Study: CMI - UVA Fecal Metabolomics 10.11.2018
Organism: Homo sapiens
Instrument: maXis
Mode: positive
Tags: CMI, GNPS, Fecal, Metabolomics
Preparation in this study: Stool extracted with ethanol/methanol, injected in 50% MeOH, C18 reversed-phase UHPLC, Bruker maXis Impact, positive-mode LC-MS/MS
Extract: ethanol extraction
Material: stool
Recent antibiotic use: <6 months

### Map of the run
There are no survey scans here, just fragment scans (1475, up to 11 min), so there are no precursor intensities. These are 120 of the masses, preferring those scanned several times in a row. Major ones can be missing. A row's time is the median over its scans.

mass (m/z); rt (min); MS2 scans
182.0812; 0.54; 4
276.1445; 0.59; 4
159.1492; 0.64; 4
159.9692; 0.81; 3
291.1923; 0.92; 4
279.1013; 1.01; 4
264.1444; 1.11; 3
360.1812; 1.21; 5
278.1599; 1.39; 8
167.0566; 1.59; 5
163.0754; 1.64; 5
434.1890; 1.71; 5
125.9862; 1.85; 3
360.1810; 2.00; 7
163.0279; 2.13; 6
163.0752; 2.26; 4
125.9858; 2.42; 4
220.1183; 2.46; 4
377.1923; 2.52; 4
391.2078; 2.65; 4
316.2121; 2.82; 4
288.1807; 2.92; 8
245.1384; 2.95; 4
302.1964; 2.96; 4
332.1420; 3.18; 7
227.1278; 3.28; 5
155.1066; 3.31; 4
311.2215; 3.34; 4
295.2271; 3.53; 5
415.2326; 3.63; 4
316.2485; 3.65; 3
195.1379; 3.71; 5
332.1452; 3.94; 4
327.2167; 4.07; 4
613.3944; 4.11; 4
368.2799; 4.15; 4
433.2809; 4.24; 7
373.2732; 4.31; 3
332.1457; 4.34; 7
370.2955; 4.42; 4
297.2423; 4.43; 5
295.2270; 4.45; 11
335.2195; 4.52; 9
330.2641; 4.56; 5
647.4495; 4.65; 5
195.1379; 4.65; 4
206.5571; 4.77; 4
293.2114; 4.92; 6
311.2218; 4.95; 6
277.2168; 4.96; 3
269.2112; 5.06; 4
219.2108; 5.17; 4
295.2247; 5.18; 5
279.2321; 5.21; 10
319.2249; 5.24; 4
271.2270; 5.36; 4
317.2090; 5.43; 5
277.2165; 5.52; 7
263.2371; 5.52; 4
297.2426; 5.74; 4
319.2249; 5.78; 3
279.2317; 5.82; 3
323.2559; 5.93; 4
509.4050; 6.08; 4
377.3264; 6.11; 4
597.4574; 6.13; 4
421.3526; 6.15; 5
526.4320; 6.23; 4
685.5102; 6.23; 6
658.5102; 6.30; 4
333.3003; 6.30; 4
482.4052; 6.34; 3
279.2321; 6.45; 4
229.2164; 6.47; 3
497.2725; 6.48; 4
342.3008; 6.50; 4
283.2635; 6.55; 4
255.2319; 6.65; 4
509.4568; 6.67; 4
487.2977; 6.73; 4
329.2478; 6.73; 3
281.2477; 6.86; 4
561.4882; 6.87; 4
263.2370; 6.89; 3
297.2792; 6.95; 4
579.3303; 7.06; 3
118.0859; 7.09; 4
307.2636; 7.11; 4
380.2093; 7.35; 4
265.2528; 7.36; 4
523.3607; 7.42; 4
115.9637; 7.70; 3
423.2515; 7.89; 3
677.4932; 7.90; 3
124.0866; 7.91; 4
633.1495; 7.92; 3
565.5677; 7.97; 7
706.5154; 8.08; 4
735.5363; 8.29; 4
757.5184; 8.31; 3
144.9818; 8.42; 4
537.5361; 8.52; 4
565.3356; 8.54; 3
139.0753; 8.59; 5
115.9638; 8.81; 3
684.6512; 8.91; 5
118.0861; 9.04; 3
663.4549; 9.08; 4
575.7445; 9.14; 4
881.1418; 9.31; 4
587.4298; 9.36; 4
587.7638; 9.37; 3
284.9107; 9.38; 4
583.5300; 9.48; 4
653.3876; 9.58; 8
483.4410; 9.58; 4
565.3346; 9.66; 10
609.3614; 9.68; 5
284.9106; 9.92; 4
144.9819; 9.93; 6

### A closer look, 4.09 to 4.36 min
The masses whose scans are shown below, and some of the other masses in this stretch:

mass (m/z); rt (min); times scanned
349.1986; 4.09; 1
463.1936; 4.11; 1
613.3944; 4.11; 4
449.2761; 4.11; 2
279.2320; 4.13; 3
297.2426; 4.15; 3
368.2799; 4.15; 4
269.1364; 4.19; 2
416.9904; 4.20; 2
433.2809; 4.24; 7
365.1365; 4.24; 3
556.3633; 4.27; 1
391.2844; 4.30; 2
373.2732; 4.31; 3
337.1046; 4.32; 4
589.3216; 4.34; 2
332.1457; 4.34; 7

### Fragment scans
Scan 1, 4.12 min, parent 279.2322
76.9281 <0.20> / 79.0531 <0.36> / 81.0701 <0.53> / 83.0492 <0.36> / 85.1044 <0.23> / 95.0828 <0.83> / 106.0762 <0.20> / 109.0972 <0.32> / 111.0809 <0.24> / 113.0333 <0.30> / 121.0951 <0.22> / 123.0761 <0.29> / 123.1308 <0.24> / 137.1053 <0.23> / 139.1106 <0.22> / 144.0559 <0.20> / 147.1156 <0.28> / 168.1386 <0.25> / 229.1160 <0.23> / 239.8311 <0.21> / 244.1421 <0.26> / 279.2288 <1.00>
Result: By mass alone: 83.0492 C5H7O+, 81.0701 C6H9+. Formula: undetermined. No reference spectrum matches.

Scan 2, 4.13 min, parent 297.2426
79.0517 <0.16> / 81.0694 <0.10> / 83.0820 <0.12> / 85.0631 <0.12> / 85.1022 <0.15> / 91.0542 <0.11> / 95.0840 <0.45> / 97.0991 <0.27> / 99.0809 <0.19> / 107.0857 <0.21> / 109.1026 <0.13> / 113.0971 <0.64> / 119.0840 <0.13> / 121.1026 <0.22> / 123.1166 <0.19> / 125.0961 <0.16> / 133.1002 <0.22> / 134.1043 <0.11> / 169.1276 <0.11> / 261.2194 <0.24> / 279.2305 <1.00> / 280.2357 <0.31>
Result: Composition C18H33O3+; not identified further.

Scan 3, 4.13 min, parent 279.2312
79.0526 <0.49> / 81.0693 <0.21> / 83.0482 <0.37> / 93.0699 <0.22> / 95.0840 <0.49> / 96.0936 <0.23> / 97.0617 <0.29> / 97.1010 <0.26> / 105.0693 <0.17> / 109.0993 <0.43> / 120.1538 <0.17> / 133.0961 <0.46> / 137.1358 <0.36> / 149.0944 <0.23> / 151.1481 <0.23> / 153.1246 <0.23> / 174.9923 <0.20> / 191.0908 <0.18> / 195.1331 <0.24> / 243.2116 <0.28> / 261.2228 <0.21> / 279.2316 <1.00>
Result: Best ion formula, uncertain: C18H31O2+. Much of the strong signal is not assigned to this ion.

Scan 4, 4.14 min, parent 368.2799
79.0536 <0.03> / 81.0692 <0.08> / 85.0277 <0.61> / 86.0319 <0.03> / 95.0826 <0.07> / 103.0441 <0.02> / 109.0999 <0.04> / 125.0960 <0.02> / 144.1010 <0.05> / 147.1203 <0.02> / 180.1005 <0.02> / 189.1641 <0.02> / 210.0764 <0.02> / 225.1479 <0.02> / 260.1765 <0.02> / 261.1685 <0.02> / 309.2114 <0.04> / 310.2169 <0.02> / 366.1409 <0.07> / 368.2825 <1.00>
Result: Formula candidates: C21H38NO4+ 0.71. Under C21H38NO4+: fragments: 144.1010 C7H14NO2+, 109.0999 C8H13+, 85.0277 C4H5O2+, 81.0692 C6H9+, 79.0536 C6H7+. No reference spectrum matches.

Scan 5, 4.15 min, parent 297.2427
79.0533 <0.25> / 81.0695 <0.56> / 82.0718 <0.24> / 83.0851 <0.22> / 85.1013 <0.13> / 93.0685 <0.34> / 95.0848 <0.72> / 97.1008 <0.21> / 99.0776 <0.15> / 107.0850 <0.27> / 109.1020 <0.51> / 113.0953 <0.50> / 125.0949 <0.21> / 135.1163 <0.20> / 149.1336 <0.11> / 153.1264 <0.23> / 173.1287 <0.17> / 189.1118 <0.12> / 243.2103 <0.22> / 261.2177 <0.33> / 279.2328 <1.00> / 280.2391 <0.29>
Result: Composition C18H33O3+; not identified further. Confidence 1.00.
Assigned peaks: m/z 243.2103 C18H27+ (loss of 3 H2O) | m/z 153.1264 C10H17O+ | m/z 135.1163 C10H15+ | m/z 125.0949 C8H13O+ | m/z 113.0953 C7H13O+ | m/z 107.0850 C8H11+ | m/z 97.1008 C7H13+ | m/z 95.0848 C7H11+ | m/z 85.1013 C6H13+ | m/z 83.0851 C6H11+ | m/z 81.0695 C6H9+ | m/z 79.0533 C6H7+

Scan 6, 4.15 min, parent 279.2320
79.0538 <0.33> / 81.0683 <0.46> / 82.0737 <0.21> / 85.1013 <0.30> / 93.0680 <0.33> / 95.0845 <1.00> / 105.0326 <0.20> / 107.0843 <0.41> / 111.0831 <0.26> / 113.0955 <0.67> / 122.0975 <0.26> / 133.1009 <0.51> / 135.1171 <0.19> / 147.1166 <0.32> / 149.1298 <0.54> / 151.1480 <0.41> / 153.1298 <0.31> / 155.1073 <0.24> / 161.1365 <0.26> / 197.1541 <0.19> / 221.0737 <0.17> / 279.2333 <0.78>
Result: By mass alone: 151.1480 C11H19+, 147.1166 C11H15+, 133.1009 C10H13+, 113.0955 C7H13O+, 85.1013 C6H13+, 79.0538 C6H7+. Formula: undetermined. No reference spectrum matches.

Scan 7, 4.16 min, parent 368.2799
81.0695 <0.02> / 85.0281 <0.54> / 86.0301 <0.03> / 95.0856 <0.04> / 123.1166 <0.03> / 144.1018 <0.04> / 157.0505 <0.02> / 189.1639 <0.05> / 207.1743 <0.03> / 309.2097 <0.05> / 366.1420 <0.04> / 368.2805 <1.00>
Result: Composition C21H38NO4+; not identified further. Confidence 1.00. Class: Fatty Acyls.
Assigned peaks: m/z 368.2805 C21H38NO4+ (precursor) | m/z 207.1743 C14H23O+ | m/z 189.1639 C14H21+ | m/z 144.1018 C7H14NO2+ | m/z 123.1166 C9H15+ | m/z 95.0856 C7H11+ | m/z 85.0281 C4H5O2+

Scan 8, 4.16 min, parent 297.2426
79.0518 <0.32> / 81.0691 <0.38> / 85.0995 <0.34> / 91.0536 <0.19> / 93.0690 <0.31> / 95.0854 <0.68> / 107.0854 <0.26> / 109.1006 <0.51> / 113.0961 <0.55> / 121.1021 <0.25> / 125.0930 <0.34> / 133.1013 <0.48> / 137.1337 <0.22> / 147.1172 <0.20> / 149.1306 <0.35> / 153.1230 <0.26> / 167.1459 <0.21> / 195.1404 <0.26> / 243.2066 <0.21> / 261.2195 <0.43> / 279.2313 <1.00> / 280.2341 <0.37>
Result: Composition C18H33O3+; not identified further. Confidence 1.00.
Assigned peaks: m/z 279.2313 C18H31O2+ (loss of H2O) | m/z 147.1172 C11H15+ | m/z 133.1013 C10H13+ | m/z 113.0961 C7H13O+ | m/z 109.1006 C8H13+ | m/z 107.0854 C8H11+ | m/z 95.0854 C7H11+ | m/z 93.0690 C7H9+ | m/z 91.0536 C7H7+ | m/z 81.0691 C6H9+

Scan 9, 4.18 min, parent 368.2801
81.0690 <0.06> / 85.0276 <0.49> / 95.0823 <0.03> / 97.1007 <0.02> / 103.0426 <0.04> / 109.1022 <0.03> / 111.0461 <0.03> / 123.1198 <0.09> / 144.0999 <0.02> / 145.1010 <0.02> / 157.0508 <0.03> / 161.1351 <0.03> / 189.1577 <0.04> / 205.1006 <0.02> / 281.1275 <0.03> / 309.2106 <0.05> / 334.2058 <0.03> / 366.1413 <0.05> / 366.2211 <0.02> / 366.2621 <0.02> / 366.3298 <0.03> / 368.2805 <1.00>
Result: Composition C21H38NO4+; not identified further. Confidence 0.91. Class: Fatty Acyls.
Assigned peaks: m/z 368.2805 C21H38NO4+ (precursor) | m/z 145.1010 C11H13+ | m/z 97.1007 C7H13+ | m/z 85.0276 C4H5O2+ | m/z 81.0690 C6H9+

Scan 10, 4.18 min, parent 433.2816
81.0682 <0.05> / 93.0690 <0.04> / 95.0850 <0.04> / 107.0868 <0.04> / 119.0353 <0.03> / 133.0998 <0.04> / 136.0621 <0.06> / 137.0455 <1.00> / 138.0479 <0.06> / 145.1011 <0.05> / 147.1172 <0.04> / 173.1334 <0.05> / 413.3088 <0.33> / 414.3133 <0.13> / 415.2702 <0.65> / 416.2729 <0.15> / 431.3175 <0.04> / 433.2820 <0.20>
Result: Neutral losses: H2O to 415.2702. By mass alone: 145.1011 C11H13+, 137.0455 C5H5N4O+. Formula: undetermined. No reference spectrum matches.

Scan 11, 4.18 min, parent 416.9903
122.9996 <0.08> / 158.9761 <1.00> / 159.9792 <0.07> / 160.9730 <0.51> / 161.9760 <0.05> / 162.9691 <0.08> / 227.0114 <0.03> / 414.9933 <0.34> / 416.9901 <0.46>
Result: Reads as inorganic or metal-containing ion. Confidence 0.80.

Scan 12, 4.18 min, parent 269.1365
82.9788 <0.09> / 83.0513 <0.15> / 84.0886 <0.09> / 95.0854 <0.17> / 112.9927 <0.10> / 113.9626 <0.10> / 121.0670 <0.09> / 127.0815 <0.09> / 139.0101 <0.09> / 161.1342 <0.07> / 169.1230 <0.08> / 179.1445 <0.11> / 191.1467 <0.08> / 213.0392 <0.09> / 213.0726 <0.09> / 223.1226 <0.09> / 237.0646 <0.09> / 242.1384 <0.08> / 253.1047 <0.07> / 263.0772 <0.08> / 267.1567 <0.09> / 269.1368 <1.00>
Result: Neutral losses: C4H8 to 213.0726. By mass alone: 95.0854 C7H11+. Formula: undetermined. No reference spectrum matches.

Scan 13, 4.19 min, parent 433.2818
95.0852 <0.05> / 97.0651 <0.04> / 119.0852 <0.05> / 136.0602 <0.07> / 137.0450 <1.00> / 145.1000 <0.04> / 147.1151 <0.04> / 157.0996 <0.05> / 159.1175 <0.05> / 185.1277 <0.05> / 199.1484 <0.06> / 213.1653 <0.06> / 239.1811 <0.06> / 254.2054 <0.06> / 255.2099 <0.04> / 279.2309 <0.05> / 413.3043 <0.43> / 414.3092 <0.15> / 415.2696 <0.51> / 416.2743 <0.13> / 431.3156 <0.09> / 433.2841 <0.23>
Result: Neutral losses: H2O to 415.2696. By mass alone: 137.0450 C5H5N4O+, 119.0852 C9H11+. Formula: undetermined. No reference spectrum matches.

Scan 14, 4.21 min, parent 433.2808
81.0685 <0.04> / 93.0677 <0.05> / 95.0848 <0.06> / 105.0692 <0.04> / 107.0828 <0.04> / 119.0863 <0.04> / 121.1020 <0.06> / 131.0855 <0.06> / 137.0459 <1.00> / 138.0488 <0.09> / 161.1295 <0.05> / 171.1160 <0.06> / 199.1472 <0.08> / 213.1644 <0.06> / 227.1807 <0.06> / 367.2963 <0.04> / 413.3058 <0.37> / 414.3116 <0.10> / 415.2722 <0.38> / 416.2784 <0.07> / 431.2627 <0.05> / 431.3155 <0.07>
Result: By mass alone: 171.1160 C13H15+, 137.0459 C5H5N4O+, 131.0855 C10H11+, 95.0848 C7H11+. Formula: undetermined. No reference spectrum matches.

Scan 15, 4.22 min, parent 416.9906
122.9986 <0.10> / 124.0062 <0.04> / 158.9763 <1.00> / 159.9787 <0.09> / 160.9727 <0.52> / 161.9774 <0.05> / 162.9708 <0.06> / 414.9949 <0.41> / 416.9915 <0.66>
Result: Reads as inorganic or metal-containing ion. Confidence 0.80.

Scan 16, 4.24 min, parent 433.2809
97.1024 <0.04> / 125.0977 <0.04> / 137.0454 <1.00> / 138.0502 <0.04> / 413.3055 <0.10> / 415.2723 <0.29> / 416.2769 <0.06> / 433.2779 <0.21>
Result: By mass alone: 137.0454 C5H5N4O+. Formula candidates: C23H37N4O4+ 0.56. The first would be C23H36N4O4 as [M+H]+. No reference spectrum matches.

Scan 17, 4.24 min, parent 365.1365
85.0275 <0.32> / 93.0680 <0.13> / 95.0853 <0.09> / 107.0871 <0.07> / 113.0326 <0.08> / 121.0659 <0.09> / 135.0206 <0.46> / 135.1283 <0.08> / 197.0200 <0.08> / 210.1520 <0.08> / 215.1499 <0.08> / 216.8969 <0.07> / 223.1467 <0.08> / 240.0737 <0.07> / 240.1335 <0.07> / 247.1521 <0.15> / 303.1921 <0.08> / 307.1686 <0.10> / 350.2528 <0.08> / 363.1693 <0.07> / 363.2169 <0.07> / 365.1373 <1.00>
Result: By mass alone: 95.0853 C7H11+. Formula: undetermined. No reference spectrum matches.

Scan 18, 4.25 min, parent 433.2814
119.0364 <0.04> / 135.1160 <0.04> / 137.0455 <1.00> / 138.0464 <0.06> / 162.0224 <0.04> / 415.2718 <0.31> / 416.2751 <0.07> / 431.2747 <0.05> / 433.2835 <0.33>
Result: Best ion formula, uncertain: C23H37N4O4+. Confidence 0.61.
Assigned peaks: m/z 433.2835 C23H37N4O4+ (precursor) | m/z 137.0455 C5H5N4O+ | m/z 135.1160 C10H15+

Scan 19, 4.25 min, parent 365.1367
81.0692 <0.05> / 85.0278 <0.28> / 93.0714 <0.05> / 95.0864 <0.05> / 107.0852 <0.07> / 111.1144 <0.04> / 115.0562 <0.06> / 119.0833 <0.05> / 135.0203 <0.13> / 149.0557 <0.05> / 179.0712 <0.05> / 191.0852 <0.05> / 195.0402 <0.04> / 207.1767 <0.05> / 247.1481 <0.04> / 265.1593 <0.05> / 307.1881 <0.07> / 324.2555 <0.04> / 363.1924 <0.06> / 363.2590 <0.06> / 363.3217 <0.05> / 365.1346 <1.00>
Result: Best ion formula, uncertain: C20H22NaO5+. A better scan would help confirm this.

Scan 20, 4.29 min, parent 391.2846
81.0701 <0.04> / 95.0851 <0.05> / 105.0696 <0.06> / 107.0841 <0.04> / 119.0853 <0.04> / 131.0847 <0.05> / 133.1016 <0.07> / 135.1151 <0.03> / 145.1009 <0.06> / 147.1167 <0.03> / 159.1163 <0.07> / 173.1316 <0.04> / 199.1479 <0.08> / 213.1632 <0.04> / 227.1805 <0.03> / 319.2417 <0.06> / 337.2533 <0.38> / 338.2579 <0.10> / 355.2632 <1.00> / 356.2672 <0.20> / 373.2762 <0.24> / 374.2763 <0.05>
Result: [M+H-H2O]+ of C24H40O5; probably cholic acid, CC(CCC(=O)O)C1CCC2C3C(O)CC4CC(O)CCC4(C)C3CC(O)C12C or a near isomer. Confidence 0.75. Class: Steroids and steroid derivatives.
Chance of each structure: cholic acid, CC(CCC(=O)O)C1CCC2C3C(O)CC4CC(O)CCC4(C)C3CC(O)C12C as [M+H-H2O]+: 0.36 | CC(CCC(=O)O)C1CCC2C3CCC4CC(O)CCC4(C)C34OC4CC12C as [M+H]+: 0.04 | 3beta-Hydroxy-11-oxo-5beta-cholan-24-oic Acid, CC(CCC(=O)O)C1CCC2C3CCC4CC(O)CCC4(C)C3C(=O)CC12C as [M+H]+: 0.04 | CC(CCC(=O)O)C1CCC2C3C(O)CC4CC(O)CCC4(C)C3C(O)CC12C as [M+H-H2O]+: 0.04 | 3alpha,12alpha,15alpha-Trihydroxy-5beta-cholan-24-oic Acid, CC(CCC(=O)O)C1CC(O)C2C3CCC4CC(O)CCC4(C)C3CC(O)C12C as [M+H-H2O]+: 0.04 | other: 0.48
Assigned peaks: m/z 355.2632 C24H35O2+ (loss of 2 H2O) | m/z 319.2417 C24H31+ | m/z 213.1632 C16H21+ | m/z 199.1479 C15H19+ | m/z 173.1316 C13H17+ | m/z 159.1163 C12H15+ | m/z 145.1009 C11H13+ | m/z 133.1016 C10H13+ | m/z 131.0847 C10H11+ | m/z 119.0853 C9H11+ | m/z 105.0696 C8H9+ | m/z 95.0851 C7H11+

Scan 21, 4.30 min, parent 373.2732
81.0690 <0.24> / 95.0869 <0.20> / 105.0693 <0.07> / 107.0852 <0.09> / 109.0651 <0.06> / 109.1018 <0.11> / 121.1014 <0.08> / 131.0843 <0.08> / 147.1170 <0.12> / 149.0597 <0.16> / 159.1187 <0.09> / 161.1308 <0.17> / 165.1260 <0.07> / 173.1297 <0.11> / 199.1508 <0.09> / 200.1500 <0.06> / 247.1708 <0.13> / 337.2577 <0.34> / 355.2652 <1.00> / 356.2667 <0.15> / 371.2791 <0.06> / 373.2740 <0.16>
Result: Elutes with scan 20, and together they fit one molecule, C24H40O5, as [M+H-H2O]+ there and [M+H-2H2O]+ here. The ion is then C24H37O3+.

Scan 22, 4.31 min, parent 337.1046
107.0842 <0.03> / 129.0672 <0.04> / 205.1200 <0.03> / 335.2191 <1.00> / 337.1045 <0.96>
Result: Best ion formula, uncertain: C18H18NaO5+.

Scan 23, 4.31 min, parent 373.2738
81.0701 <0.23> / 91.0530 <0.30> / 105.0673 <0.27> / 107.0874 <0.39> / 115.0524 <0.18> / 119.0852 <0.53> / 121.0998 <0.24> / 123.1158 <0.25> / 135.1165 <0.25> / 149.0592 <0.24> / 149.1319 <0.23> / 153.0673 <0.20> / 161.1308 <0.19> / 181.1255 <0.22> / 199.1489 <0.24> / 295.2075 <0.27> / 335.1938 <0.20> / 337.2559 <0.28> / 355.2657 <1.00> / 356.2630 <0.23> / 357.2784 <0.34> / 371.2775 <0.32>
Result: Appears at about the same time as scan 20, and the two masses fit one molecule, C24H40O5, as [M+H-H2O]+ there and [M+H-2H2O]+ here. The ion is then C24H37O3+.

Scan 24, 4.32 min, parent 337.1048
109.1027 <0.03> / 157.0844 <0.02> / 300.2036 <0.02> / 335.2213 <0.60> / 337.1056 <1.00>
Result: Composition C18H18NaO5+; not identified further. This ion alone may not settle the call.

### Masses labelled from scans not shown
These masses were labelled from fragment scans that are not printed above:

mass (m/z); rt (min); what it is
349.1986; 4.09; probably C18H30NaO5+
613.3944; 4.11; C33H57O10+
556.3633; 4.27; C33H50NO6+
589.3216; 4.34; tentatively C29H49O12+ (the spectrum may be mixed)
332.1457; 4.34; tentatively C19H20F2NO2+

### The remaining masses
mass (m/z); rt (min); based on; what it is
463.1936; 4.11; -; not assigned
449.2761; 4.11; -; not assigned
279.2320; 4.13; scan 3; tentatively C18H31O2+ (the spectrum may be mixed)
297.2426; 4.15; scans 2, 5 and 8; probably C18H33O3+
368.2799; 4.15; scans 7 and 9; C21H38NO4+
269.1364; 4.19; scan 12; not assigned
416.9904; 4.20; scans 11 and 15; probably an inorganic or metal-containing ion
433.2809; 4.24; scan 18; tentatively C23H37N4O4+
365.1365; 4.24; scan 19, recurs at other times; tentatively C20H22NaO5+ (perhaps background, or a peak's tail)
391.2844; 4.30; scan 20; likely cholic acid or an isomer, C24H40O5 [M+H-H2O]+
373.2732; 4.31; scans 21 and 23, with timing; probably [M+H-2H2O]+ of the molecule that gives 391.2844 (likely cholic acid or an isomer)
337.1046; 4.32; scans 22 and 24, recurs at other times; tentatively C18H18NaO5+ (perhaps background, or a peak's tail)

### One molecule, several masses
- At 4.30 min, 2 masses probably come from one molecule, likely cholic acid or an isomer (C24H40O5): 391.2844 [M+H-H2O]+ and 373.2732 [M+H-2H2O]+.